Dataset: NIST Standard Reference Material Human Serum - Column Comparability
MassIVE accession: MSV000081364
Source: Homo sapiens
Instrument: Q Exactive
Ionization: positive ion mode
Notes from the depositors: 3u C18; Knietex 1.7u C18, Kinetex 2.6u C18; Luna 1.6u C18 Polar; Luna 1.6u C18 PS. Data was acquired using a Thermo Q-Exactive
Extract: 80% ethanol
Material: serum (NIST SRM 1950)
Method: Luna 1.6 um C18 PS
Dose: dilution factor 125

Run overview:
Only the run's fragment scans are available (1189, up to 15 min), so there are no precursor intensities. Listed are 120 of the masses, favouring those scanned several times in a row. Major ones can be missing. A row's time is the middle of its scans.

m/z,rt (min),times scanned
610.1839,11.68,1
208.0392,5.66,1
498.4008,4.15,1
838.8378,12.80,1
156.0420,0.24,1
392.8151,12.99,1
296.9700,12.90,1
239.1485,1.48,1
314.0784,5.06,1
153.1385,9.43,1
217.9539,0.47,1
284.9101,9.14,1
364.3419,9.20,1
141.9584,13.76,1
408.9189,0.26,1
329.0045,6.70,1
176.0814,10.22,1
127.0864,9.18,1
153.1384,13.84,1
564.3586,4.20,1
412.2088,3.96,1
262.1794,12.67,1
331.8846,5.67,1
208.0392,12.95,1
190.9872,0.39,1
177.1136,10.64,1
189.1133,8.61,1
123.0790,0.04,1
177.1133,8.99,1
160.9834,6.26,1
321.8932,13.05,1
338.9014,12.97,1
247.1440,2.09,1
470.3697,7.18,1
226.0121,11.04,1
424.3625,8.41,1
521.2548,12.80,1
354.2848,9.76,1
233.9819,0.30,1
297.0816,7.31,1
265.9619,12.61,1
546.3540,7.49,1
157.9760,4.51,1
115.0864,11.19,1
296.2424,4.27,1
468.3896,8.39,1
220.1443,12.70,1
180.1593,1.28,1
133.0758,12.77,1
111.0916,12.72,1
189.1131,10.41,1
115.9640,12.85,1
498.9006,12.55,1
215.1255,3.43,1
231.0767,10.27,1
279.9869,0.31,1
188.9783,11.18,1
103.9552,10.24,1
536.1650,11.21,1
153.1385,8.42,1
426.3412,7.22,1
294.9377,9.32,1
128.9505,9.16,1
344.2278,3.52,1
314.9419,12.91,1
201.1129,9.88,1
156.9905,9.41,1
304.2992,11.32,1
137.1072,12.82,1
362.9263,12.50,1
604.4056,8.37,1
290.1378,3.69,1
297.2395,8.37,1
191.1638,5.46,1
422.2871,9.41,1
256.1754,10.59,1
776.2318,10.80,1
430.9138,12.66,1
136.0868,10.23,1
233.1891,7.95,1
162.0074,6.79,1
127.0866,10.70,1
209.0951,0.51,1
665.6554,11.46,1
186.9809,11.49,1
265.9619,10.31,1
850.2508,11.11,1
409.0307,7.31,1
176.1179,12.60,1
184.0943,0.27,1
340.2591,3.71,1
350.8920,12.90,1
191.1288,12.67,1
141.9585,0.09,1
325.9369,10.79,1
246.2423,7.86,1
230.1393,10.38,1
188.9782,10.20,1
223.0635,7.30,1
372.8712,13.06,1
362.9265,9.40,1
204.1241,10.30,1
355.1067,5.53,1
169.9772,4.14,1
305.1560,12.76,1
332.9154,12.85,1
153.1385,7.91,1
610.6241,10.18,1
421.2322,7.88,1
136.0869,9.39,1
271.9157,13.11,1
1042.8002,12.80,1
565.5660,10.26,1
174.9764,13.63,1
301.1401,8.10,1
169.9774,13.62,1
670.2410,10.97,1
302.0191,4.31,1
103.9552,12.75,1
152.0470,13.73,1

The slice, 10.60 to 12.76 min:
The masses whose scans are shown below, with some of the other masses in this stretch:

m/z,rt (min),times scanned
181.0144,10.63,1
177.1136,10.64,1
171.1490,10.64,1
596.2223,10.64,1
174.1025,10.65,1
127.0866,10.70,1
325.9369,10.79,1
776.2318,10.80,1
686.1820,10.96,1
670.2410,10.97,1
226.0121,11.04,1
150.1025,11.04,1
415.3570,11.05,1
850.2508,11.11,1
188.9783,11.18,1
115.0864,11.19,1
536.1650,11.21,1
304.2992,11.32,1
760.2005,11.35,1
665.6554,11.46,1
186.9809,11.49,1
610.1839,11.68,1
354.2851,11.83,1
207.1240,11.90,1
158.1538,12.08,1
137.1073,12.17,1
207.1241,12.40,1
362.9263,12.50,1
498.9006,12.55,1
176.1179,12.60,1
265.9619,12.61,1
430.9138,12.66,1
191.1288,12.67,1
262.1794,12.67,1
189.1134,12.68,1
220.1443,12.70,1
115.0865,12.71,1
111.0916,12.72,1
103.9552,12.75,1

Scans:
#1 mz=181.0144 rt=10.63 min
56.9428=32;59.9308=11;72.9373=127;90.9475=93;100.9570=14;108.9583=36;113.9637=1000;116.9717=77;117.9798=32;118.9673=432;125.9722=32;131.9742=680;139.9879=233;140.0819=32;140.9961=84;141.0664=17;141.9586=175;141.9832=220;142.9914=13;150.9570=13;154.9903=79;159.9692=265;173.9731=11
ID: Reads as inorganic or metal-containing ion. Estimated probability 0.80.

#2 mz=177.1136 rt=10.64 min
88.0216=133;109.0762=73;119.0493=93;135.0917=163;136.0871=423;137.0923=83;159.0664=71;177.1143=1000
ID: Composition C9H13N4+; not identified further. Estimated probability 1.00.
Peaks:
- 177.1143 precursor
- 136.0871 C7H10N3+ (loss of C2H3N)
- 135.0917 C8H11N2+ (loss of CH2N2)
- 109.0762 C6H9N2+ (loss of C3H4N2)

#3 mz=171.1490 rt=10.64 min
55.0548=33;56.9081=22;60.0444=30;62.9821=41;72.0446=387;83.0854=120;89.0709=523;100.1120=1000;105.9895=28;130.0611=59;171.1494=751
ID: C9H19N2O+; most likely C9H18N2O as [M+H]+. No structure assigned. Estimated probability 0.94.
Peaks:
- 171.1494 precursor
- 100.1120 C6H14N+ (loss of C3H5NO)
- 89.0709 C3H9N2O+ (loss of C6H10)
- 83.0854 C6H11+ (loss of C3H8N2O)
- 72.0446 C3H6NO+ (loss of C6H13N)

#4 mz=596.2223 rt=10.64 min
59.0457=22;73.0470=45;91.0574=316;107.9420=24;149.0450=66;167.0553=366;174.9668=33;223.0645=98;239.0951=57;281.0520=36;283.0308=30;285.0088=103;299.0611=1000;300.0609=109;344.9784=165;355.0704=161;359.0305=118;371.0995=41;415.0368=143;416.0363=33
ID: Reads as siloxane background ion. Estimated probability 0.95.

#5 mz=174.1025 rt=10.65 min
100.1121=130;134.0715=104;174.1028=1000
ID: Composition C10H12N3+; not identified further. This scan alone may not settle the call.

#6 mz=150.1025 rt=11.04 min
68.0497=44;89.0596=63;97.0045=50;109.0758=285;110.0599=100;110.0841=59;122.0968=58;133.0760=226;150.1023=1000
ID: Composition C8H12N3+; not identified further. Estimated probability 0.99.
Peaks:
- 150.1023 precursor
- 133.0760 C8H9N2+ (loss of NH3)
- 109.0758 C6H9N2+ (loss of C2H3N)
- 68.0497 C4H6N+ (loss of C4H6N2)

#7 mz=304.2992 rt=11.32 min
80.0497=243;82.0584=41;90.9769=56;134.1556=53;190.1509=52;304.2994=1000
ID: Composition C21H38N+; not identified further. Estimated probability 1.00. Class: Pyridines and derivatives.
Peaks:
- 304.2994 precursor
- 80.0497 C5H6N+

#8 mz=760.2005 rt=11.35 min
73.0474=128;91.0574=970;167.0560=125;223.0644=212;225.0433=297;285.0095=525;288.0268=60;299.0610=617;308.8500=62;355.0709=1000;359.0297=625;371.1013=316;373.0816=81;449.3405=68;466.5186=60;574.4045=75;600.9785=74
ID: Reads as siloxane background ion. Estimated probability 0.95.

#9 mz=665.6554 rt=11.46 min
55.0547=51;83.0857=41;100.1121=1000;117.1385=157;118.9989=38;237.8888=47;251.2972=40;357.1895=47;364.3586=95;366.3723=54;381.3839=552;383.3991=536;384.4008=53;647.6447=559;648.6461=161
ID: C42H85N2O3+; most likely C42H84N2O3 as [M+H]+. No structure assigned. Estimated probability 0.98. Class: Fatty Acyls.
Peaks:
- 647.6447 C42H83N2O2+ (loss of H2O)
- 383.3991 C24H51N2O+
- 381.3839 C24H49N2O+
- 366.3723 C24H48NO+
- 364.3586 C24H46NO+
- 117.1385 C6H17N2+
- 100.1121 C6H14N+
- 83.0857 C6H11+
- 55.0547 C4H7+
Ranked candidates for C42H84N2O3 [M+H]+:
- CCCCCCCCCCCCCCCCCC(=O)NCCCCCCNC(=O)CCCCCCCCCCC(O)CCCCCC (in silico) (18%)
- CCCCCCCCCCCCCCCCCC(=O)NCCCCCCNC(=O)CC(O)CCCCCCCCCCCCCCC (in silico) (3%)
- not listed (79%)

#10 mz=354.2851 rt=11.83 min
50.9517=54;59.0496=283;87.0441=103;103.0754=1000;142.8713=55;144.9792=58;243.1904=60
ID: C17H40NO6+; most likely C17H36O6 as [M+NH4]+. No structure assigned. Estimated probability 0.92.
Peaks:
- 103.0754 C5H11O2+
- 87.0441 C4H7O2+
- 59.0496 C3H7O+
Ranked candidates for C17H36O6 [M+NH4]+:
- CCCCOCCOCCOCOCCOCCOCCCC (24%)
- not listed (76%)

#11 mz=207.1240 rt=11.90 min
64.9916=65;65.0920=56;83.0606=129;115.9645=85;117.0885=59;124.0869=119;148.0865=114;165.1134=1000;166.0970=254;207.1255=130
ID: Composition C10H15N4O+; not identified further. Estimated probability 0.95.
Peaks:
- 207.1255 precursor
- 166.0970 C8H12N3O+ (loss of C2H3N)
- 165.1134 C8H13N4+ (loss of C2H2O)
- 148.0865 C8H10N3+ (loss of C2H5NO)
- 124.0869 C6H10N3+ (loss of C4H5NO)
- 83.0606 C4H7N2+

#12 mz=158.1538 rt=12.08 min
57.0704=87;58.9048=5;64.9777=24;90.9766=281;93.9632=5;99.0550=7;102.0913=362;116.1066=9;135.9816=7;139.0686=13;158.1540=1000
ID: C9H20NO+; most likely C9H19NO as [M+H]+. No structure assigned. Estimated probability 0.99.
Peaks:
- 158.1540 precursor
- 102.0913 C5H12NO+ (loss of C4H8)
- 57.0704 C4H9+
Ranked candidates for C9H19NO [M+H]+:
- 3-methyl-N-(2-methylpropyl)butanamide, CC(C)CNC(=O)CC(C)C (4%)
- N,N-dibutylformamide, CCCCN(C=O)CCCC (4%)
- N-(2-methylpropyl)pentanamide, CCCCC(=O)NCC(C)C (4%)
- not listed (88%)

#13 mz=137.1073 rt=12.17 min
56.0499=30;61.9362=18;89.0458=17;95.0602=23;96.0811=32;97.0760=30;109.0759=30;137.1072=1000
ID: Composition C8H13N2+; not identified further. Estimated probability 0.99.
Peaks:
- 137.1072 precursor
- 109.0759 C6H9N2+ (loss of C2H4)
- 97.0760 C5H9N2+ (loss of C3H4)
- 96.0811 C6H10N+ (loss of C2H3N)
- 95.0602 C5H7N2+ (loss of C3H6)
- 56.0499 C3H6N+ (loss of C5H7N)

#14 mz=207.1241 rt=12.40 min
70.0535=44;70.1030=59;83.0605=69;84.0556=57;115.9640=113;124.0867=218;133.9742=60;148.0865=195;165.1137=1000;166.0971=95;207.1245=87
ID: Composition C10H15N4O+; not identified further. Estimated probability 0.95.
Peaks:
- 207.1245 precursor
- 166.0971 C8H12N3O+ (loss of C2H3N)
- 165.1137 C8H13N4+ (loss of C2H2O)
- 148.0865 C8H10N3+ (loss of C2H5NO)
- 124.0867 C6H10N3+ (loss of C4H5NO)
- 84.0556 C3H6N3+
- 83.0605 C4H7N2+

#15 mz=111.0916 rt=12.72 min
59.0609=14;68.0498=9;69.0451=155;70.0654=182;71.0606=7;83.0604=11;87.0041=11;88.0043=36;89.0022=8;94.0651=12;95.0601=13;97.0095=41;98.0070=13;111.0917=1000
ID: Composition C6H11N2+; not identified further. Estimated probability 0.99.
Peaks:
- 111.0917 precursor
- 95.0601 C5H7N2+ (loss of CH4)
- 94.0651 C6H8N+ (loss of NH3)
- 83.0604 C4H7N2+ (loss of C2H4)
- 70.0654 C4H8N+ (loss of C2H3N)
- 69.0451 C3H5N2+ (loss of C3H6)
- 68.0498 C4H6N+ (loss of C2H5N)
- 59.0609 C2H7N2+ (loss of C4H4)

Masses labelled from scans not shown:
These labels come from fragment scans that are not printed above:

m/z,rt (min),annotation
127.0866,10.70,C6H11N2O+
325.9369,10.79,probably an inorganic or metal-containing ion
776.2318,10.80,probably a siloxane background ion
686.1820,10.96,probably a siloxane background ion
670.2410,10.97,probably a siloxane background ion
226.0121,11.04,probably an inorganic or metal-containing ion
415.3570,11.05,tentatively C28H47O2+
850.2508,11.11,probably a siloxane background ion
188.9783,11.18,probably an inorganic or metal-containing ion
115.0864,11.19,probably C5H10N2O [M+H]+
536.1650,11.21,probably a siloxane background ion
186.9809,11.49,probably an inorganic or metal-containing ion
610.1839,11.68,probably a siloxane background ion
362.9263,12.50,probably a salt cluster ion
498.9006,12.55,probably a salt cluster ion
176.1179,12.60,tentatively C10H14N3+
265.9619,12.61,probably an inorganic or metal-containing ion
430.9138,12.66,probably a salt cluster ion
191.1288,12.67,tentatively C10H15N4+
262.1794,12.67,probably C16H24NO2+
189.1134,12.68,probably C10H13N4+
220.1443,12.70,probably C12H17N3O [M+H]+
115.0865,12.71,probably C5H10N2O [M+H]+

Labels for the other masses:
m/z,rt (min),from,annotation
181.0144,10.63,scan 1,probably an inorganic or metal-containing ion
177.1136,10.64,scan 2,C9H13N4+
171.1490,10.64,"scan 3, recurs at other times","probably C9H18N2O [M+H]+ (perhaps background, or a peak's tail)"
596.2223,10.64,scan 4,probably a siloxane background ion
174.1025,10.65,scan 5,probably C10H12N3+
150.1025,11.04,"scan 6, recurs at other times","C8H12N3+ (perhaps background, or a peak's tail)"
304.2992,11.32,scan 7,C21H38N+
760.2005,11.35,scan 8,probably a siloxane background ion
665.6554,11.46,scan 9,probably C42H84N2O3 [M+H]+
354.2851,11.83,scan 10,probably C17H36O6 [M+NH4]+
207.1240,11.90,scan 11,C10H15N4O+
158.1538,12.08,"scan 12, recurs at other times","probably C9H19NO [M+H]+ (perhaps background, or a peak's tail)"
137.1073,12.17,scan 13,C8H13N2+
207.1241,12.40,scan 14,C10H15N4O+
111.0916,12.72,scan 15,C6H11N2+
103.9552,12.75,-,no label